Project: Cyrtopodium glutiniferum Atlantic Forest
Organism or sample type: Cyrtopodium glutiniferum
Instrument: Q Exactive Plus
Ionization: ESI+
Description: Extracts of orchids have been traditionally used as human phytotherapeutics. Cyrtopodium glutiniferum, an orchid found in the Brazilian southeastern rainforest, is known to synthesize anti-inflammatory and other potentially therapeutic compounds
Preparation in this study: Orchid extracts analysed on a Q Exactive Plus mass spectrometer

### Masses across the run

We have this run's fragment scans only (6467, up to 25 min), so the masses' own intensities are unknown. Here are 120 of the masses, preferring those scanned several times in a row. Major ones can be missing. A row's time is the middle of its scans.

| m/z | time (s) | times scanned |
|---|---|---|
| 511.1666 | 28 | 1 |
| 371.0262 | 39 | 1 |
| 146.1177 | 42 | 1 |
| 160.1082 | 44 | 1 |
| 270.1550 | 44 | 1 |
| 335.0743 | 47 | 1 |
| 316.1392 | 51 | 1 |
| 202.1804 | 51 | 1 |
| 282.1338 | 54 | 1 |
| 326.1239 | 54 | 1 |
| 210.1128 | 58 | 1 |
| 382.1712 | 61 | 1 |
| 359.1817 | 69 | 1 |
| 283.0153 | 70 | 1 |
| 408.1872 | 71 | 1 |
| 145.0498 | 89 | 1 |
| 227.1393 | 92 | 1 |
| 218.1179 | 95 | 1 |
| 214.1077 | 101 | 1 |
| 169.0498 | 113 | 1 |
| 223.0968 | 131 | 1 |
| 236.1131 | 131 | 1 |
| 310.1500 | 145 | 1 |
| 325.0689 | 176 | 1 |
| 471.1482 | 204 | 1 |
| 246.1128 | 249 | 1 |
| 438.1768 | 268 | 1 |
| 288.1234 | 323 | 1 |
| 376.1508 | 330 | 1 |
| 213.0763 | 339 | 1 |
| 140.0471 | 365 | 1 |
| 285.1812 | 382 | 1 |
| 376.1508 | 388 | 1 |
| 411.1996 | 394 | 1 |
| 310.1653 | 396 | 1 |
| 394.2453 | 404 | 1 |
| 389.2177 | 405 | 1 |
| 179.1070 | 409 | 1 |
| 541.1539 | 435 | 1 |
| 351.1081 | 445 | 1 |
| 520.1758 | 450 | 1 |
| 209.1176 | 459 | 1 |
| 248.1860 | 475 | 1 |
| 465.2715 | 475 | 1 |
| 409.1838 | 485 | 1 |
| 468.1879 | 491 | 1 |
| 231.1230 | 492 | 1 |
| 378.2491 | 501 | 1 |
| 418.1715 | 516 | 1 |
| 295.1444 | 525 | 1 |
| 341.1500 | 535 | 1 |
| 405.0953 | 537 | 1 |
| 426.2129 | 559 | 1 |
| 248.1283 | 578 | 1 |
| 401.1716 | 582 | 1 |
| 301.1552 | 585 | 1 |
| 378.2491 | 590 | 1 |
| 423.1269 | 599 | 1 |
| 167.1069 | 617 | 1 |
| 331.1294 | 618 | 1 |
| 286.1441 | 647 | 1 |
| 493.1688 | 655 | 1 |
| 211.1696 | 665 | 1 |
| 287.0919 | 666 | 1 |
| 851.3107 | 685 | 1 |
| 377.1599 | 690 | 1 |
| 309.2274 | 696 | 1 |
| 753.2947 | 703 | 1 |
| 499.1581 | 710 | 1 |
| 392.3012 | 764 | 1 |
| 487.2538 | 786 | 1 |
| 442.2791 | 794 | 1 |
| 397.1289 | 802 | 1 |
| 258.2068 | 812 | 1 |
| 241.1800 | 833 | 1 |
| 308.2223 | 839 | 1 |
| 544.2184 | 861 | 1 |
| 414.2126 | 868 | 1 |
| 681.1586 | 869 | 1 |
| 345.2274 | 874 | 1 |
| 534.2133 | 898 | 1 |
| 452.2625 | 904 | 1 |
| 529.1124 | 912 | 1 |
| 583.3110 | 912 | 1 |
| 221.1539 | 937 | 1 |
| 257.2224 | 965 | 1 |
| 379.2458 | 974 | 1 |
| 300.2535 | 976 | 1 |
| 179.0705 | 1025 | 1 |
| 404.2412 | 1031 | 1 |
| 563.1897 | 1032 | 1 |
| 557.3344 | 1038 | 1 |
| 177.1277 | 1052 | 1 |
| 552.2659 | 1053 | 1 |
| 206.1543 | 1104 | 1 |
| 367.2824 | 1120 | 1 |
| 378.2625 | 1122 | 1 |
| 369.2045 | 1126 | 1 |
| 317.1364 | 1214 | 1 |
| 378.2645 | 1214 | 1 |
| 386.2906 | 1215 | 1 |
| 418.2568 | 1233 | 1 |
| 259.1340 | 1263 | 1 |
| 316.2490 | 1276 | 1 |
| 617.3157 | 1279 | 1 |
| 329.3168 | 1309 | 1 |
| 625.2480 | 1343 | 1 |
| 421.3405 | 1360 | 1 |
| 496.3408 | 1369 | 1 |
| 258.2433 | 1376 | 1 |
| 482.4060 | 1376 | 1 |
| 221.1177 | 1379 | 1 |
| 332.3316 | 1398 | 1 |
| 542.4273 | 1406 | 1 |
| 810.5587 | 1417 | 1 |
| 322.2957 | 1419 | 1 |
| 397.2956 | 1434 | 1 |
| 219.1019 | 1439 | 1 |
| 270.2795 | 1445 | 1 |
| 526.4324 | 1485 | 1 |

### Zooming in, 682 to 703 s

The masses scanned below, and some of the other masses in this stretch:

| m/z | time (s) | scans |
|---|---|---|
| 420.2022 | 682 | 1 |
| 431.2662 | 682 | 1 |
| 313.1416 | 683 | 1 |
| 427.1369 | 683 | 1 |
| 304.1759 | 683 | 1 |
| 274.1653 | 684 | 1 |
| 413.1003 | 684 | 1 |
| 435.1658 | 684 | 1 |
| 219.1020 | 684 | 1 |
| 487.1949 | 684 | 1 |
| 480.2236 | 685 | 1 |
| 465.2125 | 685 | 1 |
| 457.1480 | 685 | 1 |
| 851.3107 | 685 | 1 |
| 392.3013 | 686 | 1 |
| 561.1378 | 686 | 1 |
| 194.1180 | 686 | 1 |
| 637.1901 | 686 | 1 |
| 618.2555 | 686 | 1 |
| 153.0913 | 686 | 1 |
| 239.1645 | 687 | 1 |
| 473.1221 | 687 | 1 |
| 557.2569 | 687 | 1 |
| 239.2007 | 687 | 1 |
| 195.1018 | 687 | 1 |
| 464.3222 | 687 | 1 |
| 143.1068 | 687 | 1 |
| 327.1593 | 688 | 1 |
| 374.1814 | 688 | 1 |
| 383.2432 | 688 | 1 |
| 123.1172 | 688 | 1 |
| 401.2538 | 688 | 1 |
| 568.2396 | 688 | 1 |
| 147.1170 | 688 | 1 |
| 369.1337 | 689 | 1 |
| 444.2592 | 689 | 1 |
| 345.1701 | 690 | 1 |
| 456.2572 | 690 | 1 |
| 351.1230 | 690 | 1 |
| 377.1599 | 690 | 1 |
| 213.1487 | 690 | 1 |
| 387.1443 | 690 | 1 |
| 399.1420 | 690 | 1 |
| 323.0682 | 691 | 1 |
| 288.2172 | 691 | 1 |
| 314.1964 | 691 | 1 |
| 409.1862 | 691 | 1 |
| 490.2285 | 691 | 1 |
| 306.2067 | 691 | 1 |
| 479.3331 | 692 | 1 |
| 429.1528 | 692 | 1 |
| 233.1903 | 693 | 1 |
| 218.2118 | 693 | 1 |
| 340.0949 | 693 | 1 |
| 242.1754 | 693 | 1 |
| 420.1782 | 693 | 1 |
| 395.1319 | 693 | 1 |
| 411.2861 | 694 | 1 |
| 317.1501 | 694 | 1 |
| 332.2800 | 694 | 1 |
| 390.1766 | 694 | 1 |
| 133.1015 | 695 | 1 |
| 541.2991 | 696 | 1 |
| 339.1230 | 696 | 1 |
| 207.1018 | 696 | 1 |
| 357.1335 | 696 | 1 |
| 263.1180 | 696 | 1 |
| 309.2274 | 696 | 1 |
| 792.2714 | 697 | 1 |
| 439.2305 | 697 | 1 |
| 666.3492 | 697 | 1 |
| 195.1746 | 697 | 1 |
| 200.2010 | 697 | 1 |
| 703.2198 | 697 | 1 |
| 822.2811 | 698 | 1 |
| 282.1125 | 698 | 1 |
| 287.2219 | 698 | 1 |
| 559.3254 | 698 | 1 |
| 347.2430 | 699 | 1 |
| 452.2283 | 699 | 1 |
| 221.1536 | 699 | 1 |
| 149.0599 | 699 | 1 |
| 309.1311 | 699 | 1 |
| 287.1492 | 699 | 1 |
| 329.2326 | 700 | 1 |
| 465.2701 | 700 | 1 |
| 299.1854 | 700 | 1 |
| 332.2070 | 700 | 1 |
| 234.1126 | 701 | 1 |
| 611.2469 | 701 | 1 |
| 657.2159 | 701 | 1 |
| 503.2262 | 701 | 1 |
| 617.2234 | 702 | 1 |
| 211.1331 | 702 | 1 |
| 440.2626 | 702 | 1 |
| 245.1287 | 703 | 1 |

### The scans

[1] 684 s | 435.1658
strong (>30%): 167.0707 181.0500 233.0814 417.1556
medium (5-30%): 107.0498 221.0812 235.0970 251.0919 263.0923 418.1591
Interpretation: [M+H]+ of C22H26O9; a weak lead is Ciwujiatone, COc1cc(C(=O)C2COC(c3cc(OC)c(O)c(OC)c3)C2CO)cc(OC)c1O or something close to it. (p = 0.52). Likely class: Furanoid lignans.
Assigned peaks:
417.1556 = C22H25O8+
263.0923 = C14H15O5+
251.0919 = C13H15O5+
235.0970 = C13H15O4+
233.0814 = C13H13O4+
221.0812 = C12H13O4+
181.0500 = C9H9O4+
167.0707 = C9H11O3+
107.0498 = C7H7O+
Chance of each structure for C22H26O9 [M+H]+:
Ciwujiatone, COc1cc(C(=O)C2COC(c3cc(OC)c(O)c(OC)c3)C2CO)cc(OC)c1O 0.44
COc1cc(C2OCC3C2COC3(O)c2cc(OC)c(O)c(OC)c2)cc(OC)c1O (in silico) 0.03
something else 0.53

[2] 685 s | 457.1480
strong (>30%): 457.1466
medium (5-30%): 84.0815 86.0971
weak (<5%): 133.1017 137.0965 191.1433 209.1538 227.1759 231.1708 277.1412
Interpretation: Comes out with scan 1, and the two masses fit one molecule, C22H26O9, as [M+H]+ there and [M+Na]+ here. From this scan alone: Small ions: 137.0965 C9H13O+, 133.1017 C10H13+, 86.0971 C5H12N+, 84.0815 C5H10N+.

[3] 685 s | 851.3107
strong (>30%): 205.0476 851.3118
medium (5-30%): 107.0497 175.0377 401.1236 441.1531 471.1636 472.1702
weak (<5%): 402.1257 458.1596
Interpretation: Best ion formula, uncertain: C42H52NaO17+. (p = 0.69).
Assigned peaks:
851.3118 = C42H52NaO17+ precursor
471.1636 = C23H28NaO9+
458.1596 = C24H26O9+•
441.1531 = C22H26NaO8+
401.1236 = C19H22NaO8+
205.0476 = C9H10NaO4+
175.0377 = C8H8NaO3+
107.0497 = C7H7O+

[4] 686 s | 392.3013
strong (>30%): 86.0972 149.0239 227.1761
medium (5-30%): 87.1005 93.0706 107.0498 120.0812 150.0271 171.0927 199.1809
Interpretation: Small ions: 171.0927 C11H11N2+, 120.0812 C8H10N+, 107.0498 C7H7O+, 93.0706 C7H9+, 86.0972 C5H12N+.

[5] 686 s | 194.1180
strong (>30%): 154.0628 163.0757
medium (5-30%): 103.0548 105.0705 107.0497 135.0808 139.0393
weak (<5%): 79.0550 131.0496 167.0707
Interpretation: Ion formula C11H16NO2+; adduct and structure open. Much of the strong signal is not assigned to this ion.

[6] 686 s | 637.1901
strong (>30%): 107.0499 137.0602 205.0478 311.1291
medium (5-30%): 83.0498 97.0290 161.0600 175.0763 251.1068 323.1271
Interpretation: C31H34NaO13+; most likely C31H34O13 as [M+Na]+. No structure assigned. This scan alone may not settle the call. (p = 0.91).
Assigned peaks:
323.1271 = C18H20NaO4+
311.1291 = C19H19O4+
205.0478 = C9H10NaO4+
175.0763 = C11H11O2+
161.0600 = C10H9O2+
137.0602 = C8H9O2+
107.0499 = C7H7O+
97.0290 = C5H5O2+
83.0498 = C5H7O+

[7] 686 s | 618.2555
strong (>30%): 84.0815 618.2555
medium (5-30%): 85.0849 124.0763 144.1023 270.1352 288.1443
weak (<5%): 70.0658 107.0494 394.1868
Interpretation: Small ions: 144.1023 C7H14NO2+, 124.0763 C7H10NO+, 84.0815 C5H10N+.

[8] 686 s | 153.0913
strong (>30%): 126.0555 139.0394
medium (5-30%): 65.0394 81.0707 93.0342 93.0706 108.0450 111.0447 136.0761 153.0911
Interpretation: Ion formula C9H13O2+; adduct and structure open. Much of the strong signal is not assigned to this ion.

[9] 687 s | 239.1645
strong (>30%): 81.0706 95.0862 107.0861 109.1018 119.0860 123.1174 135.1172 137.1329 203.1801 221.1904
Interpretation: C14H23O3+; most likely C14H22O3 as [M+H]+. No structure assigned. (p = 0.74).
Assigned peaks:
137.1329 = C10H17+
135.1172 = C10H15+
123.1174 = C9H15+
119.0860 = C9H11+
109.1018 = C8H13+
107.0861 = C8H11+
95.0862 = C7H11+
81.0706 = C6H9+

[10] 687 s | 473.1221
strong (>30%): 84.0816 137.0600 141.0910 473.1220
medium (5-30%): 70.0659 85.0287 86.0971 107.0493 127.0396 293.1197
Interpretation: Appears at about the same time as scan 1, and the two masses fit one molecule, C22H26O9, as [M+H]+ there and [M+K]+ here. Going by this scan only: Small ions: 127.0396 C6H7O3+, 107.0493 C7H7O+, 86.0971 C5H12N+, 85.0287 C4H5O2+, 84.0816 C5H10N+, 70.0659 C4H8N+.

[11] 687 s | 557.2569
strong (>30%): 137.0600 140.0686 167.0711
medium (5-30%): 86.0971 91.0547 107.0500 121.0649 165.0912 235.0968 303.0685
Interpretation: Small ions: 167.0711 C9H11O3+, 121.0649 C8H9O+, 107.0500 C7H7O+, 91.0547 C7H7+, 86.0971 C5H12N+.

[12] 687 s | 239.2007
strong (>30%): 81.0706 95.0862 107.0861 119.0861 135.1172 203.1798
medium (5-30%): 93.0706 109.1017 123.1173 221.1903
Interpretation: Ion formula C15H27O2+; adduct and structure open. (p = 1.00).
Assigned peaks:
221.1903 = C15H25O+
203.1798 = C15H23+
135.1172 = C10H15+
123.1173 = C9H15+
119.0861 = C9H11+
109.1017 = C8H13+
107.0861 = C8H11+
95.0862 = C7H11+
93.0706 = C7H9+
81.0706 = C6H9+

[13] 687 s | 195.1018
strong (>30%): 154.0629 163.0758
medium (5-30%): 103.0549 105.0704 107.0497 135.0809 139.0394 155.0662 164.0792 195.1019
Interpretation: Putatively 4-Allyl-2,6-dimethoxyphenol (C11H14O3, [M+H]+): C=CCc1cc(OC)c(O)c(OC)c1.
Assigned peaks:
195.1019 = C11H15O3+ precursor
163.0758 = C10H11O2+
154.0629 = C8H10O3+•
139.0394 = C7H7O3+
135.0809 = C9H11O+
107.0497 = C7H7O+ hydroxybenzyl
105.0704 = C8H9+
103.0549 = C8H7+

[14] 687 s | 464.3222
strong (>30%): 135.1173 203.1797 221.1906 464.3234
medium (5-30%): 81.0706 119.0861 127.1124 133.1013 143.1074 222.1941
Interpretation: C23H46NO8+; most likely C23H42O8 as [M+NH4]+. No structure assigned. (p = 0.96).
Assigned peaks:
464.3234 = C23H46NO8+ precursor
221.1906 = C15H25O+
203.1797 = C15H23+
143.1074 = C8H15O2+
135.1173 = C10H15+
133.1013 = C10H13+
127.1124 = C8H15O+
119.0861 = C9H11+
81.0706 = C6H9+

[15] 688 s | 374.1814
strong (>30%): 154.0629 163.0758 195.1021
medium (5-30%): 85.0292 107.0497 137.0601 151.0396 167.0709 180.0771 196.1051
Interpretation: C17H28NO8+; most likely C17H24O8 as [M+NH4]+. No structure assigned. (p = 0.98).
Assigned peaks:
195.1021 = C11H15O3+
167.0709 = C9H11O3+
163.0758 = C10H11O2+
154.0629 = C8H10O3+•
151.0396 = C8H7O3+
137.0601 = C8H9O2+
107.0497 = C7H7O+
85.0292 = C4H5O2+

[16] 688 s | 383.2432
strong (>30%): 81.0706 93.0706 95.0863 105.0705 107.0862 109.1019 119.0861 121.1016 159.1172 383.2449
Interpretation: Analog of 1-methyl-4-(6-methylhept-5-en-2-yl)-2,3-dioxabicyclo[2.2.2]oct-5-ene (CC(C)=CCCC(C)C12C=CC(C)(CC1)OO2); mass difference +146.0579, +C6H10O4. Ion C21H35O6+, neutral C21H34O6. Treat the relationship as a lead only.
Assigned peaks:
383.2449 = C21H35O6+ precursor
159.1172 = C12H15+
121.1016 = C9H13+
119.0861 = C9H11+
109.1019 = C8H13+
107.0862 = C8H11+
105.0705 = C8H9+
95.0863 = C7H11+
93.0706 = C7H9+
81.0706 = C6H9+

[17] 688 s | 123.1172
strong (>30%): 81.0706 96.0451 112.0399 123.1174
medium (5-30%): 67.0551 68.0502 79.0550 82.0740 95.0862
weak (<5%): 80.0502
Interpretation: Ion formula C9H15+; adduct and structure open. May be an in-source fragment. (p = 0.93).
Assigned peaks:
123.1174 = C9H15+ precursor
95.0862 = C7H11+
81.0706 = C6H9+
79.0550 = C6H7+
67.0551 = C5H7+

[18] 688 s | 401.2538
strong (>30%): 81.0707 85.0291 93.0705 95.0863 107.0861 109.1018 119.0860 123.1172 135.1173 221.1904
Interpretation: C21H37O7+; most likely C21H36O7 as [M+H]+. No structure assigned. (p = 0.75).
Assigned peaks:
221.1904 = C15H25O+
135.1173 = C10H15+
123.1172 = C9H15+
119.0860 = C9H11+
109.1018 = C8H13+
107.0861 = C8H11+
95.0863 = C7H11+
93.0705 = C7H9+
85.0291 = C4H5O2+
81.0707 = C6H9+

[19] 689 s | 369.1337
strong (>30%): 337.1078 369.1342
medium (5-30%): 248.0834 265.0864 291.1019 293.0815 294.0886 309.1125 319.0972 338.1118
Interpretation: Ion formula C21H21O6+; adduct and structure open. (p = 1.00).
Assigned peaks:
369.1342 = C21H21O6+ precursor
337.1078 = C20H17O5+
319.0972 = C20H15O4+
293.0815 = C18H13O4+
265.0864 = C17H13O3+

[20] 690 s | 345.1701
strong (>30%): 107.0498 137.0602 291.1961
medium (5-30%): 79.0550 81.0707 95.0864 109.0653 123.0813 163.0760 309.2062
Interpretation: C20H25O5+; most likely C20H24O5 as [M+H]+. No structure assigned. (p = 0.93).
Assigned peaks:
163.0760 = C10H11O2+
137.0602 = C8H9O2+
123.0813 = C8H11O+
109.0653 = C7H9O+
107.0498 = C7H7O+
95.0864 = C7H11+
81.0707 = C6H9+
79.0550 = C6H7+

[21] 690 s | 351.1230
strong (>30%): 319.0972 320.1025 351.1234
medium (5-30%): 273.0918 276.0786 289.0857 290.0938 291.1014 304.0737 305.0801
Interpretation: Ion formula C21H19O5+; adduct and structure open. (p = 1.00).
Assigned peaks:
351.1234 = C21H19O5+ precursor
319.0972 = C20H15O4+
304.0737 = C19H12O4+•
276.0786 = C18H12O3+•
273.0918 = C19H13O2+

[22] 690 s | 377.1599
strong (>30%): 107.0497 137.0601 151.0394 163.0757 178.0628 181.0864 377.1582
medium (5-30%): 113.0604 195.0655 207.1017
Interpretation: C20H25O7+; most likely C20H24O7 as [M+H]+. No structure assigned. (p = 0.90).
Assigned peaks:
377.1582 = C20H25O7+ precursor
207.1017 = C12H15O3+
195.0655 = C10H11O4+
181.0864 = C10H13O3+
178.0628 = C10H10O3+•
163.0757 = C10H11O2+
151.0394 = C8H7O3+
137.0601 = C8H9O2+
113.0604 = C6H9O2+
107.0497 = C7H7O+
Chance of each structure for C20H24O7 [M+H]+:
COc1cc(C(=O)C(CO)Oc2ccc(CCCO)cc2OC)ccc1O (in silico) 0.14
something else 0.86

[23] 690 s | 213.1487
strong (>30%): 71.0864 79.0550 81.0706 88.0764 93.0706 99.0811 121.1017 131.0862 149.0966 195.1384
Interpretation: Ion formula C12H21O3+; adduct and structure open. (p = 1.00).
Assigned peaks:
195.1384 = C12H19O2+
149.0966 = C10H13O+
131.0862 = C10H11+
121.1017 = C9H13+
99.0811 = C6H11O+
93.0706 = C7H9+
81.0706 = C6H9+
79.0550 = C6H7+
71.0864 = C5H11+

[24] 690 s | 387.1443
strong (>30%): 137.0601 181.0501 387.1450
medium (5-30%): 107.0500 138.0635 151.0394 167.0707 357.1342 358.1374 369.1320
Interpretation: Ion formula C21H23O7+; adduct and structure open. (p = 0.98).
Assigned peaks:
387.1450 = C21H23O7+ precursor
357.1342 = C20H21O6+
181.0501 = C9H9O4+
167.0707 = C9H11O3+
151.0394 = C8H7O3+
137.0601 = C8H9O2+
107.0500 = C7H7O+

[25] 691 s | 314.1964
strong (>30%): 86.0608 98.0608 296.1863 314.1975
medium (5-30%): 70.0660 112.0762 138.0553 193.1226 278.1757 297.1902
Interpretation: C16H28NO5+; most likely C16H27NO5 as [M+H]+. No structure assigned. (p = 0.78).
Assigned peaks:
314.1975 = C16H28NO5+ precursor
296.1863 = C16H26NO4+
278.1757 = C16H24NO3+
193.1226 = C12H17O2+
138.0553 = C7H8NO2+
112.0762 = C6H10NO+
98.0608 = C5H8NO+
86.0608 = C4H8NO+
70.0660 = C4H8N+

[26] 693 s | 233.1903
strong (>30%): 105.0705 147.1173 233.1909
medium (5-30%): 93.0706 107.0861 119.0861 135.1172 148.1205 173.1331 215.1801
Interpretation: Ion formula C16H25O+; adduct and structure open. (p = 1.00).
Assigned peaks:
233.1909 = C16H25O+ precursor
215.1801 = C16H23+
173.1331 = C13H17+
147.1173 = C11H15+
135.1172 = C10H15+
119.0861 = C9H11+
107.0861 = C8H11+
105.0705 = C8H9+
93.0706 = C7H9+

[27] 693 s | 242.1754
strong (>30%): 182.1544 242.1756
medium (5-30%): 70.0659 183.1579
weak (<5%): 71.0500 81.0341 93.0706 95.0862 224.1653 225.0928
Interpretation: C13H24NO3+; most likely C13H23NO3 as [M+H]+. No structure assigned. (p = 0.74).
Assigned peaks:
242.1756 = C13H24NO3+ precursor
224.1653 = C13H22NO2+
182.1544 = C11H20NO+
95.0862 = C7H11+
81.0341 = C5H5O+
71.0500 = C4H7O+
70.0659 = C4H8N+

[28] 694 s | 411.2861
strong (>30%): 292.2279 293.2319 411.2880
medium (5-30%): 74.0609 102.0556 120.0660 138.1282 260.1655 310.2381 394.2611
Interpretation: Best ion formula, uncertain: C22H39N2O5+. (p = 0.82).
Assigned peaks:
411.2880 = C22H39N2O5+ precursor
394.2611 = C22H36NO5+
292.2279 = C18H30NO2+
138.1282 = C9H16N+
120.0660 = C4H10NO3+
102.0556 = C4H8NO2+
74.0609 = C3H8NO+

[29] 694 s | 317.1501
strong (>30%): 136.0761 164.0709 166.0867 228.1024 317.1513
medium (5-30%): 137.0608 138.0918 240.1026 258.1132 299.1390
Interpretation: C17H21N2O4+; most likely C17H20N2O4 as [M+H]+. No structure assigned. (p = 0.76).
Assigned peaks:
317.1513 = C17H21N2O4+ precursor
258.1132 = C15H16NO3+
240.1026 = C15H14NO2+
228.1024 = C14H14NO2+
166.0867 = C9H12NO2+
164.0709 = C9H10NO2+
138.0918 = C8H12NO+
137.0608 = C8H9O2+
136.0761 = C8H10NO+
Chance of each structure for C17H20N2O4 [M+H]+:
Cc1ncc(CO)c(CNC(Cc2ccccc2)C(=O)O)c1O 0.14
something else 0.86

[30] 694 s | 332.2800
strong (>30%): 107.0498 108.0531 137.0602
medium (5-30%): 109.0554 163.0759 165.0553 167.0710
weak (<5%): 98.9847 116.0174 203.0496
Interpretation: Small ions: 107.0498 C7H7O+.

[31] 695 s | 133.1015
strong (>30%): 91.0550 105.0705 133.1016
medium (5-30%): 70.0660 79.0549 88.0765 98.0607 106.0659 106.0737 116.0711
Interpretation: Precursor loses C2H4 to 105.0705, C3H6 to 91.0550. Small ions: 105.0705 C8H9+, 91.0550 C7H7+, 79.0549 C6H7+.

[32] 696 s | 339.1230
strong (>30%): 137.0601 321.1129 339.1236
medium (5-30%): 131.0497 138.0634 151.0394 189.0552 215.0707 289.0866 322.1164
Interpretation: Ion formula C20H19O5+; adduct and structure open. (p = 1.00).
Assigned peaks:
339.1236 = C20H19O5+ precursor
321.1129 = C20H17O4+
289.0866 = C19H13O3+
215.0707 = C13H11O3+
189.0552 = C11H9O3+
151.0394 = C8H7O3+
137.0601 = C8H9O2+
131.0497 = C9H7O+

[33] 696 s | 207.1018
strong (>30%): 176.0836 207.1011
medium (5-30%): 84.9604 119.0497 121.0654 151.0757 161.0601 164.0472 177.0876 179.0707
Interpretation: Ion formula C12H15O3+; adduct and structure open. (p = 1.00).
Assigned peaks:
207.1011 = C12H15O3+ precursor
179.0707 = C10H11O3+
176.0836 = C11H12O2+•
161.0601 = C10H9O2+
151.0757 = C9H11O2+
121.0654 = C8H9O+
119.0497 = C8H7O+

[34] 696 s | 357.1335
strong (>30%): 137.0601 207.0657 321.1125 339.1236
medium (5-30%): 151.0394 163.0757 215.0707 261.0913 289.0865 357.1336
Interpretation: C20H21O6+; most likely C20H20O6 as [M+H]+. No structure assigned. (p = 0.97).
Assigned peaks:
357.1336 = C20H21O6+ precursor
339.1236 = C20H19O5+
289.0865 = C19H13O3+
261.0913 = C18H13O2+
215.0707 = C13H11O3+
207.0657 = C11H11O4+
163.0757 = C10H11O2+
151.0394 = C8H7O3+
137.0601 = C8H9O2+

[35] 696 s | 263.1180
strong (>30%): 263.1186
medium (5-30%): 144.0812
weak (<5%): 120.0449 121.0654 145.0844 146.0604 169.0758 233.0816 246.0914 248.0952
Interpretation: C17H15N2O+; most likely C17H14N2O as [M+H]+. No structure assigned. (p = 0.93).
Assigned peaks:
263.1186 = C17H15N2O+ precursor
248.0952 = C16H12N2O+•
146.0604 = C9H8NO+
144.0812 = C10H10N+
121.0654 = C8H9O+
120.0449 = C7H6NO+
Chance of each structure for C17H14N2O [M+H]+:
2-(4,9-dihydro-3H-pyrido[3,4-b]indol-1-yl)phenol, Oc1ccccc1C1=NCCc2c1[nH]c1ccccc21 0.18
Oc1ccc(C2=NCCc3c2[nH]c2ccccc32)cc1 (in silico) 0.09
something else 0.73

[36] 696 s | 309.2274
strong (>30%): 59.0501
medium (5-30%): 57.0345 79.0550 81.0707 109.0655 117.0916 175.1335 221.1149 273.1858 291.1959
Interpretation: C15H33O6+; most likely C15H32O6 as [M+H]+. No structure assigned. (p = 0.93). Likely class: Organooxygen compounds.
Assigned peaks:
175.1335 = C9H19O3+
117.0916 = C6H13O2+
109.0655 = C7H9O+
81.0707 = C6H9+
79.0550 = C6H7+
59.0501 = C3H7O+
57.0345 = C3H5O+

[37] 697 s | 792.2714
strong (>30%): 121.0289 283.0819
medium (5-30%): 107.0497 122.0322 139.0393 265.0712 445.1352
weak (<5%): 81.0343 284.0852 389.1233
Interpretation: C37H46NO18+; most likely C37H42O18 as [M+NH4]+. No structure assigned. (p = 0.97).
Assigned peaks:
445.1352 = C19H25O12+
283.0819 = C13H15O7+
265.0712 = C13H13O6+
139.0393 = C7H7O3+
121.0289 = C7H5O2+
107.0497 = C7H7O+

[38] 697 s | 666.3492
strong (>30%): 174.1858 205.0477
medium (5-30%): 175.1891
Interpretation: Small ions: 174.1858 C10H24NO+.

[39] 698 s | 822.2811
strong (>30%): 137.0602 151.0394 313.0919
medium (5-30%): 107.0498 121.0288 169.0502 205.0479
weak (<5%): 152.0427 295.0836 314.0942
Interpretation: Small ions: 169.0502 C8H9O4+, 151.0394 C8H7O3+, 137.0602 C8H9O2+, 107.0498 C7H7O+.

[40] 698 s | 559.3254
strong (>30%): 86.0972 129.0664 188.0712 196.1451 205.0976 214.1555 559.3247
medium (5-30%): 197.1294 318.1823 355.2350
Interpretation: C28H43N6O6+; most likely C28H42N6O6 as [M+H]+. No structure assigned. (p = 0.99).
Assigned peaks:
559.3247 = C28H43N6O6+ precursor
355.2350 = C17H31N4O4+
318.1823 = C17H24N3O3+
214.1555 = C10H20N3O2+
205.0976 = C11H13N2O2+
197.1294 = C10H17N2O2+
196.1451 = C10H18N3O+
188.0712 = C11H10NO2+
129.0664 = C5H9N2O2+
86.0972 = C5H12N+

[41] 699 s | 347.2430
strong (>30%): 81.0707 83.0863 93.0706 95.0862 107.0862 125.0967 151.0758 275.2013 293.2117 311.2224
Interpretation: C18H35O6+; most likely C18H34O6 as [M+H]+. No structure assigned. (p = 0.95).
Assigned peaks:
311.2224 = C18H31O4+
293.2117 = C18H29O3+
275.2013 = C18H27O2+
151.0758 = C9H11O2+
125.0967 = C8H13O+
107.0862 = C8H11+
95.0862 = C7H11+
93.0706 = C7H9+
83.0863 = C6H11+
81.0707 = C6H9+

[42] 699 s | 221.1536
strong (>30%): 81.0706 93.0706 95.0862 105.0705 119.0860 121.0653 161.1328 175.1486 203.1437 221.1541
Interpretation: Ion formula C14H21O2+; adduct and structure open. (p = 1.00).
Assigned peaks:
221.1541 = C14H21O2+ precursor
203.1437 = C14H19O+
175.1486 = C13H19+
161.1328 = C12H17+
121.0653 = C8H9O+
119.0860 = C9H11+
105.0705 = C8H9+
95.0862 = C7H11+
93.0706 = C7H9+
81.0706 = C6H9+

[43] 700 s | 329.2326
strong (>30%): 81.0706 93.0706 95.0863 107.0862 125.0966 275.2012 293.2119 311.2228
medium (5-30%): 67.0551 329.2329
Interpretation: Ion formula C18H33O5+; adduct and structure open. (p = 1.00).
Assigned peaks:
329.2329 = C18H33O5+ precursor
311.2228 = C18H31O4+
293.2119 = C18H29O3+
275.2012 = C18H27O2+
125.0966 = C8H13O+
107.0862 = C8H11+
95.0863 = C7H11+
93.0706 = C7H9+
81.0706 = C6H9+
67.0551 = C5H7+

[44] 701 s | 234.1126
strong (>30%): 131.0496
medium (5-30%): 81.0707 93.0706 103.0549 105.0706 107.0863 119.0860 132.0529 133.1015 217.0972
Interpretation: Best ion formula, uncertain: C13H16NO3+. (p = 0.77).
Assigned peaks:
133.1015 = C10H13+
131.0496 = C9H7O+
119.0860 = C9H11+
107.0863 = C8H11+
105.0706 = C8H9+
103.0549 = C8H7+
93.0706 = C7H9+
81.0707 = C6H9+

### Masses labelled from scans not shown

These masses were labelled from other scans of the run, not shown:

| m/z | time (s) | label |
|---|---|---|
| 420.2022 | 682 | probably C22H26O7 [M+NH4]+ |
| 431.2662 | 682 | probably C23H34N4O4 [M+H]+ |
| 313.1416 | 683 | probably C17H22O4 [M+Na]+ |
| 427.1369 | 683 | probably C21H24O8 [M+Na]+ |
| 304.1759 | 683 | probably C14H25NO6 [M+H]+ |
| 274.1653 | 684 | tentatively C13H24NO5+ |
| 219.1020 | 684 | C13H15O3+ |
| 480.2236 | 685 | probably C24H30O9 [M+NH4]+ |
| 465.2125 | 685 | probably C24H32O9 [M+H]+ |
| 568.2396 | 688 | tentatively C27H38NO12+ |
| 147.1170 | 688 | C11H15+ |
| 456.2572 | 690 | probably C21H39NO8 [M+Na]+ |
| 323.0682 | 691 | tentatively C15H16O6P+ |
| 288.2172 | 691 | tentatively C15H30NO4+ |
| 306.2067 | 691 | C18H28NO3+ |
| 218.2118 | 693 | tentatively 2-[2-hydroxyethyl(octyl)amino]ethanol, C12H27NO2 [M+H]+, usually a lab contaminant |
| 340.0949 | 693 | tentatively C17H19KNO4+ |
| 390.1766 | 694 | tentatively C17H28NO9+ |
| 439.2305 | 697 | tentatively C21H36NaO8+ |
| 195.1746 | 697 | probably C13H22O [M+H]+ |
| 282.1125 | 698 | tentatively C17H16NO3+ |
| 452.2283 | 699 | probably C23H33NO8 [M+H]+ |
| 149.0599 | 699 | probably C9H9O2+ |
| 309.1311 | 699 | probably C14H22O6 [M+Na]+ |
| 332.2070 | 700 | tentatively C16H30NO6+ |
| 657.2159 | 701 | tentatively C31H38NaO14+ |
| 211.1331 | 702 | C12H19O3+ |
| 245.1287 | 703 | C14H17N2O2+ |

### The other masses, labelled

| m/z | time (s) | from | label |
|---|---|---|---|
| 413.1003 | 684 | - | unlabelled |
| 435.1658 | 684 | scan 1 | tentatively Ciwujiatone or an isomer, C22H26O9 [M+H]+ |
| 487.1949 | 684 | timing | probably [M+Na]+ of the molecule that gives 465.2125 (C24H32O9) |
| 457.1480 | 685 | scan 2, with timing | probably [M+Na]+ of the molecule that gives 435.1658 (tentatively Ciwujiatone or an isomer) |
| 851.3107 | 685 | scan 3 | tentatively C42H52NaO17+ |
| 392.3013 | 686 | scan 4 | unlabelled |
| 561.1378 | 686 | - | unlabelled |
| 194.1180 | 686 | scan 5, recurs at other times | probably C11H16NO2+ (the spectrum may be mixed) (perhaps background, or a peak's tail) |
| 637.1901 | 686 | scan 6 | probably C31H34O13 [M+Na]+ |
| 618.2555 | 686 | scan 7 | unlabelled |
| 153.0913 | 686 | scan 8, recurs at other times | probably C9H13O2+ (the spectrum may be mixed) (perhaps background, or a peak's tail) |
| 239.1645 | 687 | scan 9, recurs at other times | probably C14H22O3 [M+H]+ (perhaps background, or a peak's tail) |
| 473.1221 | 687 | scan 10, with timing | probably [M+K]+ of the molecule that gives 435.1658 (tentatively Ciwujiatone or an isomer) |
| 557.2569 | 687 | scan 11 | unlabelled |
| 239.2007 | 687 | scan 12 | C15H27O2+ |
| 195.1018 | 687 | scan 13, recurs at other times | putatively 4-Allyl-2,6-dimethoxyphenol, C11H14O3 [M+H]+ (perhaps background, or a peak's tail) |
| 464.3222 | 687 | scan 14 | probably C23H42O8 [M+NH4]+ |
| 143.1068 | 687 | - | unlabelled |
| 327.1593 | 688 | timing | probably [M+H-H2O]+ of the molecule that gives 345.1701 (C20H24O5) |
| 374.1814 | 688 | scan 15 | probably C17H24O8 [M+NH4]+ |
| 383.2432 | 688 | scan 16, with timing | probably [M+H-H2O]+ of the molecule that gives 401.2538 (C21H36O7) |
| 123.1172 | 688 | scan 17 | probably C9H15+ |
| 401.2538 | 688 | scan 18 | probably C21H36O7 [M+H]+ |
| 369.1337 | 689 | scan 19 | C21H21O6+ |
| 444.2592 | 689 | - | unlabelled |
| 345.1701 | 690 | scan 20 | probably C20H24O5 [M+H]+ |
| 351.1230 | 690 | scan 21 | C21H19O5+ |
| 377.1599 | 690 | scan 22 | probably C20H24O7 [M+H]+ |
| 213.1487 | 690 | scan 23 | C12H21O3+ |
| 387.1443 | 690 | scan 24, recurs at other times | C21H23O7+ (perhaps background, or a peak's tail) |
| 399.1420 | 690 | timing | probably [M+Na]+ of the molecule that gives 377.1599 (C20H24O7) |
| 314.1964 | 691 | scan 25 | probably C16H27NO5 [M+H]+ |
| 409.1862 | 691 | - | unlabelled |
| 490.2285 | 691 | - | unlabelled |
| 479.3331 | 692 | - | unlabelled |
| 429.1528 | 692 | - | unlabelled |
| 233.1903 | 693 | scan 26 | C16H25O+ |
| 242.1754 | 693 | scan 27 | probably C13H23NO3 [M+H]+ |
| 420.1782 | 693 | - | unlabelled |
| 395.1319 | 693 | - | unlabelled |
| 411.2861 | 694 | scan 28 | tentatively C22H39N2O5+ |
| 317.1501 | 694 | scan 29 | probably C17H20N2O4 [M+H]+ |
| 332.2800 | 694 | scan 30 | unlabelled |
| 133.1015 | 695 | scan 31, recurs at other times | unlabelled (perhaps background, or a peak's tail) |
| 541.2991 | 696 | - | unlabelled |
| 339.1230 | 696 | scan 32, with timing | probably [M+H-H2O]+ of the molecule that gives 357.1335 (C20H20O6) |
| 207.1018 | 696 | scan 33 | C12H15O3+ |
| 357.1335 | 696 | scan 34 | probably C20H20O6 [M+H]+ |
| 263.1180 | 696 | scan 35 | probably C17H14N2O [M+H]+ |
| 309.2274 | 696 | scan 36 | probably C15H32O6 [M+H]+ |
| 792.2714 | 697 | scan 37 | probably C37H42O18 [M+NH4]+ |
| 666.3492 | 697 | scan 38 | unlabelled |
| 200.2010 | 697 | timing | probably [M+H-H2O]+ of the molecule that gives 218.2118 (tentatively 2-[2-hydroxyethyl(octyl)amino]ethanol), usually a lab contaminant |
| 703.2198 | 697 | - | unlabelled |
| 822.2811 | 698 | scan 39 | unlabelled |
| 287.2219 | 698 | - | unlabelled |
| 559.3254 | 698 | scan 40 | probably C28H42N6O6 [M+H]+ |
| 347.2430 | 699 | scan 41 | probably C18H34O6 [M+H]+ |
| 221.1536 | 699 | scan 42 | C14H21O2+ |
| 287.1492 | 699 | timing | probably [M+H]+ of the molecule that gives 309.1311 (C14H22O6) |
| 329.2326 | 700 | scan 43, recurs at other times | C18H33O5+ (perhaps background, or a peak's tail) |
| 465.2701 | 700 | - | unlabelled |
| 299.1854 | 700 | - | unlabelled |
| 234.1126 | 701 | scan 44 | tentatively C13H16NO3+ |
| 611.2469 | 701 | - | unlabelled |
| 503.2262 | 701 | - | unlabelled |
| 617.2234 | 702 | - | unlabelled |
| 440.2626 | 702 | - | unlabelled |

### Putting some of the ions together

- At 684 s, 3 masses probably come from one molecule, tentatively Ciwujiatone or an isomer (C22H26O9): 435.1658 [M+H]+, 457.1480 [M+Na]+ and 473.1221 [M+K]+.
- At 685 s, 2 masses probably come from one molecule, C24H32O9: 465.2125 [M+H]+ and 487.1949 [M+Na]+.
- At 688 s, 2 masses probably come from one molecule, C21H36O7: 401.2538 [M+H]+ and 383.2432 [M+H-H2O]+.
- At 690 s, 2 masses probably come from one molecule, C20H24O5: 345.1701 [M+H]+ and 327.1593 [M+H-H2O]+.
- At 690 s, 2 masses probably come from one molecule, C20H24O7: 377.1599 [M+H]+ and 399.1420 [M+Na]+.
- At 693 s, 2 masses probably come from one molecule, tentatively 2-[2-hydroxyethyl(octyl)amino]ethanol (C12H27NO2), usually a lab contaminant: 218.2118 [M+H]+ and 200.2010 [M+H-H2O]+.
- At 696 s, 2 masses probably come from one molecule, C20H20O6: 357.1335 [M+H]+ and 339.1230 [M+H-H2O]+.
- At 699 s, 2 masses probably come from one molecule, C14H22O6: 309.1311 [M+Na]+ and 287.1492 [M+H]+.